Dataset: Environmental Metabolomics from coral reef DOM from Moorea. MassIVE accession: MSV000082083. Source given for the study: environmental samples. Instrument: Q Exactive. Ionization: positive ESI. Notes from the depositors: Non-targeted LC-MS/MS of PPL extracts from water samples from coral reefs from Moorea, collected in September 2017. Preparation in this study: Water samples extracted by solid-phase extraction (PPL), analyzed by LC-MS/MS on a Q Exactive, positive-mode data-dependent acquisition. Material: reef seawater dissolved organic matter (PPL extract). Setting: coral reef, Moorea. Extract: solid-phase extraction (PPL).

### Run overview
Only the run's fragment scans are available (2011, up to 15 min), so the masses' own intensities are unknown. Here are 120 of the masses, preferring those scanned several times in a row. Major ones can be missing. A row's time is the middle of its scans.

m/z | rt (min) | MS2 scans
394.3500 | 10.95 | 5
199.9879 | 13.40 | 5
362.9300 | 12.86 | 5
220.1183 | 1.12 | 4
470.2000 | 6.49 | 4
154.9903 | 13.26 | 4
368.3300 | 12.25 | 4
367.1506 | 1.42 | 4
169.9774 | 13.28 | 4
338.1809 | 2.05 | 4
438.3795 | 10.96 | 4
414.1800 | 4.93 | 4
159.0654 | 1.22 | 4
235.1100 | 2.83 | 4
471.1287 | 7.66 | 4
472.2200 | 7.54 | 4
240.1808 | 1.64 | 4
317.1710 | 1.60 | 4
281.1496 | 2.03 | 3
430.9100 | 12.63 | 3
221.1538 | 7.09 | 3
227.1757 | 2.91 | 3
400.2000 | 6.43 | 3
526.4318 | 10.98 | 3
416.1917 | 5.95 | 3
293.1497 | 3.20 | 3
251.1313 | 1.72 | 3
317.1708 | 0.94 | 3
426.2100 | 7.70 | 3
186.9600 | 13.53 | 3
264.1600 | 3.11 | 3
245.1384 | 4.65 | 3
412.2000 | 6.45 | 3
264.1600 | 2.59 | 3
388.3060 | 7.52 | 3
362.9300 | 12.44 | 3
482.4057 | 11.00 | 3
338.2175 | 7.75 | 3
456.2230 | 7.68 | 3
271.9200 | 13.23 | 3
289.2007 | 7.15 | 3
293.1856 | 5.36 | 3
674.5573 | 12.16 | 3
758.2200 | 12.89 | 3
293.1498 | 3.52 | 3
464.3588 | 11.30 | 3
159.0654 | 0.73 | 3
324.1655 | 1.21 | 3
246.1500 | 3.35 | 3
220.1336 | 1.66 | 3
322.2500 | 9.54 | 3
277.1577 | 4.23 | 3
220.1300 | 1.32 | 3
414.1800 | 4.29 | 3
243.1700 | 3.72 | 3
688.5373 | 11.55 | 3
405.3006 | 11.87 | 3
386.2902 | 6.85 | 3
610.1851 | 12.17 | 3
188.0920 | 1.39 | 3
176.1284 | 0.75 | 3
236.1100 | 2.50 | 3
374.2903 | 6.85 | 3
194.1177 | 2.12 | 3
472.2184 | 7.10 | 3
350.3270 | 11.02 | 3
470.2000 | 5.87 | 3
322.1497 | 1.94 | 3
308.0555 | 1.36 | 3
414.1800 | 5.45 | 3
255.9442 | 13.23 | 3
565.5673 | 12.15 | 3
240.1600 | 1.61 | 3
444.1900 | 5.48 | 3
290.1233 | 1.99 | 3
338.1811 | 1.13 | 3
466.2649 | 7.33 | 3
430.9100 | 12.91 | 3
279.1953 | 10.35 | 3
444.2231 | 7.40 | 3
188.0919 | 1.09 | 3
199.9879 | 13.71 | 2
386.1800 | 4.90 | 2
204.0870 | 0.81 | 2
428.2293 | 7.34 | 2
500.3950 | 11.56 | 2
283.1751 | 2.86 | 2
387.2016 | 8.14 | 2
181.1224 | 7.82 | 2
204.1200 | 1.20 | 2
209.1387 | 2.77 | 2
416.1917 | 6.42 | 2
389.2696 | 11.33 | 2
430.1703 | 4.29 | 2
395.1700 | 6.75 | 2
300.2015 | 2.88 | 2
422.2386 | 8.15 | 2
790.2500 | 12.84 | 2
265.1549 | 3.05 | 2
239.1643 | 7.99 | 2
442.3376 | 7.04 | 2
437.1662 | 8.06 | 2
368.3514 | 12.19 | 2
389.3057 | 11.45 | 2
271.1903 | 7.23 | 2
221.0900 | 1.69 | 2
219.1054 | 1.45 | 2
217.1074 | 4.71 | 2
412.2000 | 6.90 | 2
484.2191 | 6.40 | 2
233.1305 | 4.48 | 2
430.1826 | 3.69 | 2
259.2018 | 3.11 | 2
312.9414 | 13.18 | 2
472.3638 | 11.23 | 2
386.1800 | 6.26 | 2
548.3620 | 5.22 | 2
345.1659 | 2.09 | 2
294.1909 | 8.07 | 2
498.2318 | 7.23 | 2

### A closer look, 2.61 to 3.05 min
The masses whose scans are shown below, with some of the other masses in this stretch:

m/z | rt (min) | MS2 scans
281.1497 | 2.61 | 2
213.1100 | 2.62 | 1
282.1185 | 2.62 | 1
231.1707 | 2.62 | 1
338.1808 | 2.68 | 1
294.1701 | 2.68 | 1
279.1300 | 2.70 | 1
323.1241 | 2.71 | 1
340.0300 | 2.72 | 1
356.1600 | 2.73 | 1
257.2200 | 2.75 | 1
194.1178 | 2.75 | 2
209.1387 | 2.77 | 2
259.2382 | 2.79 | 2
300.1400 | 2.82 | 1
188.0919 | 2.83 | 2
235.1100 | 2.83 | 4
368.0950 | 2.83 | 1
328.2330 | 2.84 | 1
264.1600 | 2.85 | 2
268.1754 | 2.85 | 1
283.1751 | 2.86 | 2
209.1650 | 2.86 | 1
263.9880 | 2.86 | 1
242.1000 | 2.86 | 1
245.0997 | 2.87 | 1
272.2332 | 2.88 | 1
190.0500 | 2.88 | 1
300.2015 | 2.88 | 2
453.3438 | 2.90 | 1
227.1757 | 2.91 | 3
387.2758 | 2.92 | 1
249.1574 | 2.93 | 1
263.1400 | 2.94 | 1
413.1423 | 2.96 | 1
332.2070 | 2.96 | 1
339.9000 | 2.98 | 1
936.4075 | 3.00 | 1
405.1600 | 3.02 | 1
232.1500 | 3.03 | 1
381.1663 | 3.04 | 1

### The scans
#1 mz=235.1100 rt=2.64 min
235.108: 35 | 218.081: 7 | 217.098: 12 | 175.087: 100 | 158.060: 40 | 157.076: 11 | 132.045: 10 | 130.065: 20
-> Ion C12H15N2O3+, likely [M+H]+ of C12H14N2O3; structure open. Confidence 0.87.
Peaks:
130.065 = C9H8N+
132.045 = C8H6NO+
157.076 = C10H9N2+
158.060 = C10H8NO+
175.087 = C10H11N2O+
217.098 = C12H13N2O2+
218.081 = C12H12NO3+
235.108 = C12H15N2O3+ precursor

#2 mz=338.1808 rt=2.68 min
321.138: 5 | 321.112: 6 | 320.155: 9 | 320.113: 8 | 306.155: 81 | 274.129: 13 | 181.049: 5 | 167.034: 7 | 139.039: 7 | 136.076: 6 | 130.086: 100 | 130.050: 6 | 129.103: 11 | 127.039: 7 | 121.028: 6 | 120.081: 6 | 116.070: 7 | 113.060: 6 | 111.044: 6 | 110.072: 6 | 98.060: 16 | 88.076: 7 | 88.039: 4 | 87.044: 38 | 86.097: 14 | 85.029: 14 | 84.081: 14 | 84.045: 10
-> Ion C14H28NO8+, likely [M+H]+ of C14H27NO8; structure open. A better scan would help confirm this. Confidence 0.79.
Peaks:
84.045 = C4H6NO+
84.081 = C5H10N+
85.029 = C4H5O2+
86.097 = C5H12N+
87.044 = C4H7O2+
88.039 = C3H6NO2+
88.076 = C4H10NO+
98.060 = C5H8NO+
111.044 = C6H7O2+
113.060 = C6H9O2+
116.070 = C5H10NO2+
120.081 = C8H10N+
121.028 = C7H5O2+
127.039 = C6H7O3+
130.050 = C5H8NO3+
130.086 = C6H12NO2+
136.076 = C8H10NO+
139.039 = C7H7O3+
167.034 = C8H7O4+
181.049 = C9H9O4+
274.129 = C12H20NO6+
306.155 = C13H24NO7+

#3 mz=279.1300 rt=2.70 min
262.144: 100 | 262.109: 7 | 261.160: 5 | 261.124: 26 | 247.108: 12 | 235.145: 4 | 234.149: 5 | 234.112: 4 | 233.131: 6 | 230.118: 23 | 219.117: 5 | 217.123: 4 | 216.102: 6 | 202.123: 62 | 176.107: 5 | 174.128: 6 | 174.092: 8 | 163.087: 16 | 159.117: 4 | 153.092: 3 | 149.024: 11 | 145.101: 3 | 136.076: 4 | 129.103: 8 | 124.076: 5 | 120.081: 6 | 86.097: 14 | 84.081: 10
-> By mass alone: 129.103 C6H13N2O+, 120.081 C8H10N+, 86.097 C5H12N+, 84.081 C5H10N+.

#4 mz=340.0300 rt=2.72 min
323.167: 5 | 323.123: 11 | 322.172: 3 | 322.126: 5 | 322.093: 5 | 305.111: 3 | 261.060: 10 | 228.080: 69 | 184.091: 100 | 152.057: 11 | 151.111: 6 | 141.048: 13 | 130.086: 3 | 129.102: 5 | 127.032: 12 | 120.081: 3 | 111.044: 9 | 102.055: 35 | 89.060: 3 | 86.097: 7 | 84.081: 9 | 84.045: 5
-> By mass alone: 129.102 C6H13N2O+, 111.044 C6H7O2+, 102.055 C4H8NO2+, 86.097 C5H12N+, 84.081 C5H10N+.

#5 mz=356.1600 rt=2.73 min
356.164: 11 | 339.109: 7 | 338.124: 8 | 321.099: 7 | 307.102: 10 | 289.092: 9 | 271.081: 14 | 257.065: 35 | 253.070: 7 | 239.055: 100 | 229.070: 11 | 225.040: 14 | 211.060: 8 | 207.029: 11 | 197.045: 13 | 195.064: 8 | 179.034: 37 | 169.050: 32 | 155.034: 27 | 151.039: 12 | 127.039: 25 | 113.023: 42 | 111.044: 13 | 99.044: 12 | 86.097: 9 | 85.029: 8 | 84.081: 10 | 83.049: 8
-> By mass alone: 169.050 C8H9O4+, 155.034 C7H7O4+, 127.039 C6H7O3+, 113.023 C5H5O3+, 111.044 C6H7O2+, 99.044 C5H7O2+, 86.097 C5H12N+, 85.029 C4H5O2+, 84.081 C5H10N+, 83.049 C5H7O+.

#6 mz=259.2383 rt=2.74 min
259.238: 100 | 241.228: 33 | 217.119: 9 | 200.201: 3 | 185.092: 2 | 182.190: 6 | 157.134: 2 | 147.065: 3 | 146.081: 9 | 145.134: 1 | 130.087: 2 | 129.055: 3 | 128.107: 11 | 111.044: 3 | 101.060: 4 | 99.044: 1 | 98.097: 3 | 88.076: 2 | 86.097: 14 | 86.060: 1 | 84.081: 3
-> Ion C14H31N2O2+, likely [M+H]+ of C14H30N2O2; structure open. Confidence 0.95. Likely class: Carboxylic acids and derivatives.
Peaks:
84.081 = C5H10N+
86.060 = C4H8NO+
86.097 = C5H12N+
88.076 = C4H10NO+
98.097 = C6H12N+
99.044 = C5H7O2+
101.060 = C5H9O2+
111.044 = C6H7O2+
128.107 = C7H14NO+
130.087 = C6H12NO2+
145.134 = C7H17N2O+
157.134 = C8H17N2O+
182.190 = C12H24N+
200.201 = C12H26NO+
241.228 = C14H29N2O+
259.238 = C14H31N2O2+ precursor

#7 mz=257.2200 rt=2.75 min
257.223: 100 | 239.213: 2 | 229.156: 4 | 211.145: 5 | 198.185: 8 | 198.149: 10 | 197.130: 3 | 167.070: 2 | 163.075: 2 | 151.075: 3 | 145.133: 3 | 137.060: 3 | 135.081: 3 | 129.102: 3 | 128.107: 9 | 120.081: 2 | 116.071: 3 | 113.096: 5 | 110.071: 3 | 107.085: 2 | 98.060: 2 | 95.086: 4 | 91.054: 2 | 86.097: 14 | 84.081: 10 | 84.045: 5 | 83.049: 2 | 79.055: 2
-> No annotation.

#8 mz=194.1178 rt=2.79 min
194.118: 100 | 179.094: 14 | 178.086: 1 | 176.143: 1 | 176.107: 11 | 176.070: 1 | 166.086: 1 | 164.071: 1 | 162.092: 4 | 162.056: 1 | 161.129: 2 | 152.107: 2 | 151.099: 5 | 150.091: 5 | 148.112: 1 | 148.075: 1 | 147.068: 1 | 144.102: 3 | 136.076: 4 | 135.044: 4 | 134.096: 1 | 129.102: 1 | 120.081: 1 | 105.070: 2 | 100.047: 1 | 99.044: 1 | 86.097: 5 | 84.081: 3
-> Ion C11H16NO2+, likely [M+H]+ of C11H15NO2; structure open. Confidence 0.82.
Peaks:
84.081 = C5H10N+
86.097 = C5H12N+
99.044 = C5H7O2+
105.070 = C8H9+
120.081 = C8H10N+
134.096 = C9H12N+
135.044 = C8H7O2+
136.076 = C8H10NO+
144.102 = C7H14NO2+
148.075 = C9H10NO+
148.112 = C10H14N+
150.091 = C9H12NO+
151.099 = C9H13NO+•
152.107 = C9H14NO+
162.092 = C10H12NO+
164.071 = C9H10NO2+
166.086 = C9H12NO2+
176.107 = C11H14NO+
178.086 = C10H12NO2+
179.094 = C10H13NO2+•
194.118 = C11H16NO2+ precursor

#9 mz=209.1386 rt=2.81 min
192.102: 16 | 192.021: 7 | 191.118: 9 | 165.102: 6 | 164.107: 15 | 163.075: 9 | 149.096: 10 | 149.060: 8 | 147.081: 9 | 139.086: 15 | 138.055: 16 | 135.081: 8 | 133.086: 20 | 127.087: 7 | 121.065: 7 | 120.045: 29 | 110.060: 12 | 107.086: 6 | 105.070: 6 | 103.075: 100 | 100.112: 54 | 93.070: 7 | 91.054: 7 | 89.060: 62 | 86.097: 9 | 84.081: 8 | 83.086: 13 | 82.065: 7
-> By mass alone: 165.102 C9H13N2O+, 164.107 C10H14NO+, 139.086 C7H11N2O+, 133.086 C6H13O3+, 127.087 C6H11N2O+, 110.060 C6H8NO+, 103.075 C5H11O2+, 100.112 C6H14N+, 89.060 C4H9O2+, 86.097 C5H12N+, 84.081 C5H10N+, 82.065 C5H8N+. Possible markers: 133.086 (polyethylene glycol unit), 89.060 (polyethylene glycol unit).

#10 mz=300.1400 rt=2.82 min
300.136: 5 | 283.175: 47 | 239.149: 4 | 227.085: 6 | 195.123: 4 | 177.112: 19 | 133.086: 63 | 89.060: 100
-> By mass alone: 133.086 C6H13O3+, 89.060 C4H9O2+. Possible markers: 133.086 (polyethylene glycol unit), 89.060 (polyethylene glycol unit).

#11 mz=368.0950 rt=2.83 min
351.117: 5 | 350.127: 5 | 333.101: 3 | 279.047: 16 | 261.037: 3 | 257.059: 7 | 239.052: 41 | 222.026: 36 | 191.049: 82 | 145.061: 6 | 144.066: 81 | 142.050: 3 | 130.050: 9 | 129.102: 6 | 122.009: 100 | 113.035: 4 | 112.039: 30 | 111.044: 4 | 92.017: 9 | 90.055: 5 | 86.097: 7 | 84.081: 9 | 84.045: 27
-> Ion C12H22N3O6S2+, likely [M+H]+ of C12H21N3O6S2; structure open. Confidence 0.91.
Peaks:
84.045 = C4H6NO+
84.081 = C5H10N+
86.097 = C5H12N+
90.055 = C3H8NO2+
92.017 = C2H6NOS+
111.044 = C6H7O2+
112.039 = C5H6NO2+
129.102 = C6H13N2O+
130.050 = C5H8NO3+
144.066 = C6H10NO3+
145.061 = C5H9N2O3+
191.049 = C6H11N2O3S+
222.026 = C7H12NO3S2+
239.052 = C7H15N2O3S2+
257.059 = C10H13N2O4S+
279.047 = C9H15N2O4S2+

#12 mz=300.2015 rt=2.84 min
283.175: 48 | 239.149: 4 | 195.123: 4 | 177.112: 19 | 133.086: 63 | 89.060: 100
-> Best structure, with high confidence: Hexaethylene glycol, OCCOCCOCCOCCOCCOCCO (C12H26O7, [M+NH4]+). Confidence 0.95. Likely class: Organooxygen compounds.
Chance of each structure for C12H26O7 [M+NH4]+:
0.95 Hexaethylene glycol, OCCOCCOCCOCCOCCOCCO
0.05 none of these
Peaks:
89.060 = C4H9O2+ (piece *CCOCCO)
133.086 = C6H13O3+ (piece *CCOCCOCCO)
195.123 = C8H19O5+ (piece *OCCOCCOCCOCCO)
239.149 = C10H23O6+ (piece *OCCOCCOCCOCCOCCO)
283.175 = C12H27O7+

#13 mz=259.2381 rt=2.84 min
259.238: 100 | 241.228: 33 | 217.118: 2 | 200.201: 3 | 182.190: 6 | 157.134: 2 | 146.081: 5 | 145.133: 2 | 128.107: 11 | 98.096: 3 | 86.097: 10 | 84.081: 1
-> Level 3: related to the [M+H]+ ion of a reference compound, CC(=O)NCCCCCNC(C)CO, with +C4H8 (+56.0626 Da). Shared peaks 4, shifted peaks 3. Ion C14H31N2O2+, neutral C14H30N2O2. The scaffold is a hypothesis.
Peaks:
84.081 = C5H10N+
86.097 = C5H12N+
128.107 = C7H14NO+
145.133 = C7H17N2O+
182.190 = C12H24N+
200.201 = C12H26NO+
241.228 = C14H29N2O+
259.238 = C14H31N2O2+ precursor

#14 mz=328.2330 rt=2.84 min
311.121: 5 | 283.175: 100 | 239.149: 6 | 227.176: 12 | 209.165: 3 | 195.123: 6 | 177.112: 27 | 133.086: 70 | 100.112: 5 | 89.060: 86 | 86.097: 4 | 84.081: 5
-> [M+NH4]+ of C14H30O7; best candidate, uncertain: CCOCCOCCOCCOCCOCCOCCO. Confidence 0.61. Likely class: Organooxygen compounds.
Chance of each structure for C14H30O7 [M+NH4]+:
0.61 CCOCCOCCOCCOCCOCCOCCO
0.39 none of these
Peaks:
89.060 = C4H9O2+
133.086 = C6H13O3+
177.112 = C8H17O4+
195.123 = C8H19O5+
239.149 = C10H23O6+
283.175 = C12H27O7+

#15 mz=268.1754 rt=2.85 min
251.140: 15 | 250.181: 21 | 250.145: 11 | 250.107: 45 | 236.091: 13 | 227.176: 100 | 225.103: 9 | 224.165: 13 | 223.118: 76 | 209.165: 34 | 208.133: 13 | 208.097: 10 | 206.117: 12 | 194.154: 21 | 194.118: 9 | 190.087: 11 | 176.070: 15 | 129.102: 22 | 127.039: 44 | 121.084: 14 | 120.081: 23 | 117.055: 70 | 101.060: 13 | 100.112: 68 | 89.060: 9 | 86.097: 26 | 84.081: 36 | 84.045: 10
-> Tentative composition C11H26NO6+. A better scan would help confirm this. Confidence 0.87.
Peaks:
89.060 = C4H9O2+
101.060 = C5H9O2+
117.055 = C5H9O3+
127.039 = C6H7O3+
223.118 = C9H19O6+

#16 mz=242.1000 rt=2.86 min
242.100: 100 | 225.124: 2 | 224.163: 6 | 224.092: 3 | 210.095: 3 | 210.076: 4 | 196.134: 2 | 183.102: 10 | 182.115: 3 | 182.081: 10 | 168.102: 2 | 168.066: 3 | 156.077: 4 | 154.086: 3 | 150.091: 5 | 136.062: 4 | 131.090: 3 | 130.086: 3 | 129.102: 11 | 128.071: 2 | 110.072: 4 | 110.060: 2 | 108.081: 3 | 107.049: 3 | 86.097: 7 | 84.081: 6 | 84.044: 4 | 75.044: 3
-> Tentative composition C9H17NNaO5+. A better scan would help confirm this.

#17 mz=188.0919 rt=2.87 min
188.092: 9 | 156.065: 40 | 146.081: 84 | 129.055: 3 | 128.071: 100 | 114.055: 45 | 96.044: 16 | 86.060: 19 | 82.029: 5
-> Ion C8H14NO4+, likely [M+H]+ of C8H13NO4; structure open. Confidence 0.89.
Chance of each structure for C8H13NO4 [M+H]+:
0.09 methyl (2S,4R)-1-acetyl-4-hydroxypyrrolidine-2-carboxylate, COC(=O)C1CC(O)CN1C(C)=O
0.06 methyl (Z)-2-acetamido-4-methoxybut-2-enoate, COCC=C(NC(C)=O)C(=O)OC
0.85 none of these
Peaks:
82.029 = C4H4NO+
86.060 = C4H8NO+
96.044 = C5H6NO+
114.055 = C5H8NO2+
128.071 = C6H10NO2+
146.081 = C6H12NO3+
156.065 = C7H10NO3+
188.092 = C8H14NO4+ precursor

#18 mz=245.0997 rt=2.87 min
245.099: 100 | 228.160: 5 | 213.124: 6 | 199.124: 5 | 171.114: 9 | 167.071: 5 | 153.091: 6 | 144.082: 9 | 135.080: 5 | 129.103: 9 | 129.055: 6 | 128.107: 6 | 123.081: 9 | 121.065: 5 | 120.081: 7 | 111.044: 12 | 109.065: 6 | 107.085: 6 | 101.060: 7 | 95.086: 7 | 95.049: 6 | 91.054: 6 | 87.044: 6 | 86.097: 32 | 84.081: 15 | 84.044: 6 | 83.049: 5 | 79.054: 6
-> By mass alone: 135.080 C9H11O+, 129.103 C6H13N2O+, 121.065 C8H9O+, 120.081 C8H10N+, 109.065 C7H9O+, 107.085 C8H11+, 101.060 C5H9O2+, 95.086 C7H11+, 95.049 C6H7O+, 91.054 C7H7+, 87.044 C4H7O2+, 86.097 C5H12N+, 84.081 C5H10N+, 84.044 C4H6NO+, 83.049 C5H7O+, 79.054 C6H7+. Possible markers: 120.081 (phenylalanine immonium), 91.054 (benzyl or tropylium), 86.097 (leucine or isoleucine immonium). Candidate ion formulas, none certain: C7H13N6O4+, score 0.11.

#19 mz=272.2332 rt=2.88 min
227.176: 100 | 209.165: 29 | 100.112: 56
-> Precursor loses C2H7N to 227.176. Candidate ion formulas, none certain: C14H30N3O2+, score 0.84. The first would be C14H29N3O2 as [M+H]+. Assuming C14H30N3O2+: assigned product ions: 227.176 C12H23N2O2+, 209.165 C12H21N2O+, 100.112 C6H14N+.

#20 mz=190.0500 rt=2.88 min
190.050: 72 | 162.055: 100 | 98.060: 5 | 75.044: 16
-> Ion C10H8NO3+, likely [M+H]+ of C10H7NO3; structure open. Confidence 0.99.
Chance of each structure for C10H7NO3 [M+H]+:
0.27 Kynurenic acid, O=C(O)c1cc(=O)c2ccccc2[nH]1
0.73 none of these
Peaks:
162.055 = C9H8NO2+
190.050 = C10H8NO3+ precursor

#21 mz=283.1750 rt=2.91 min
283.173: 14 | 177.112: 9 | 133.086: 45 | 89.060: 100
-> Appears at about the same time as scan 12, and together they fit one molecule, C12H26O7, as [M+NH4]+ there and [M+H]+ here. [M+H]+, C12H26O7, OCCOCCOCCOCCOCCOCCO, Hexaethylene glycol [level 2] Isomers are not excluded. Class: Organic oxygen compounds / Organooxygen compounds.
Peaks:
89.060 = C4H9O2+ (piece *CCOCCO)
133.086 = C6H13O3+ (piece *CCOCCOCCO)
177.112 = C8H17O4+ (piece *CCOCCOCCOCCO)
283.173 = C12H27O7+ precursor

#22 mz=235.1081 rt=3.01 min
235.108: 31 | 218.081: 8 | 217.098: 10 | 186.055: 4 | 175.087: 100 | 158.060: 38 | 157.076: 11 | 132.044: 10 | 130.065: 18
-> Ion C12H15N2O3+, likely [M+H]+ of C12H14N2O3; structure open. Confidence 0.93.
Chance of each structure for C12H14N2O3 [M+H]+:
0.15 COC(=O)C(N)CC1C(=O)Nc2ccccc21 (in silico)
0.05 COC(=O)CC1c2ccccc2NC(=O)C1N
0.05 COC(=O)C1CC2c3ccccc3NOC2N1
0.05 COC(=O)C1CC2(O)c3ccccc3NC2N1
0.70 none of these
Peaks:
130.065 = C9H8N+
132.044 = C8H6NO+
157.076 = C10H9N2+
158.060 = C10H8NO+
175.087 = C10H11N2O+
217.098 = C12H13N2O2+
218.081 = C12H12NO3+
235.108 = C12H15N2O3+ precursor

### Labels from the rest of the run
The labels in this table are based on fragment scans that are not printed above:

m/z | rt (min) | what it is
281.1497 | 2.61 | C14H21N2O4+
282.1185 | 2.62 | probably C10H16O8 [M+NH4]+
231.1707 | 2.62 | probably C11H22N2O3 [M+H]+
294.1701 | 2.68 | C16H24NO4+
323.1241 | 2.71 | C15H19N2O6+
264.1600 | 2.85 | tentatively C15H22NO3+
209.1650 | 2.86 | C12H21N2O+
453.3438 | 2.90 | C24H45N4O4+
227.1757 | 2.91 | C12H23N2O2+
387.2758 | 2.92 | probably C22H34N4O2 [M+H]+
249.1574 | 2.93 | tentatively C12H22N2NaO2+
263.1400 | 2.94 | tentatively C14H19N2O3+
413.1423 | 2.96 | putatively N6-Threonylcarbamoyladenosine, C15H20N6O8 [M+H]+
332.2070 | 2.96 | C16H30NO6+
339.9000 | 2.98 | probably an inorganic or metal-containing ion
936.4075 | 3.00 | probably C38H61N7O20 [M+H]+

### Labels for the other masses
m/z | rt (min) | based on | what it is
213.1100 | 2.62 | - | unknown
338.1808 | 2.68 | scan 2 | probably C14H27NO8 [M+H]+
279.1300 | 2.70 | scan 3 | unknown
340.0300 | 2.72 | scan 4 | unknown
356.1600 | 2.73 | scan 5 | unknown
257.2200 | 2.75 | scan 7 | unknown
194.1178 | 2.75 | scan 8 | probably C11H15NO2 [M+H]+
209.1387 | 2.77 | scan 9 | unknown
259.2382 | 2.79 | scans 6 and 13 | probably C14H30N2O2 [M+H]+
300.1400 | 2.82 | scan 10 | unknown
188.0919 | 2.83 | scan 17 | probably C8H13NO4 [M+H]+
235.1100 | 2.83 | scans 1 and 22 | probably C12H14N2O3 [M+H]+
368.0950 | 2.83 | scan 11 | probably C12H21N3O6S2 [M+H]+
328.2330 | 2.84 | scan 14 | tentatively CCOCCOCCOCCOCCOCCOCCO, C14H30O7 [M+NH4]+, usually a lab contaminant
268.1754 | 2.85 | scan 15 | tentatively C11H26NO6+, in a PEG-type series, so probably a contaminant
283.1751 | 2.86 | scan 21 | putatively Hexaethylene glycol, C12H26O7 [M+H]+, usually a lab contaminant
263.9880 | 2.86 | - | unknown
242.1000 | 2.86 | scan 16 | tentatively C9H17NNaO5+
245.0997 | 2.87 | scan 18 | unknown
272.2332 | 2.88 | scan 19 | unknown
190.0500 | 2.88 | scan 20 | probably C10H7NO3 [M+H]+
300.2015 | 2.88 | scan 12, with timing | probably [M+NH4]+ of the molecule that gives 283.1751 (putatively Hexaethylene glycol), usually a lab contaminant
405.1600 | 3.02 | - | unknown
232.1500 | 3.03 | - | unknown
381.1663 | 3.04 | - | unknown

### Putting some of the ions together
- At 2.86 min, 2 masses probably come from one molecule, putatively Hexaethylene glycol (C12H26O7), usually a lab contaminant: 283.1751 [M+H]+ and 300.2015 [M+NH4]+.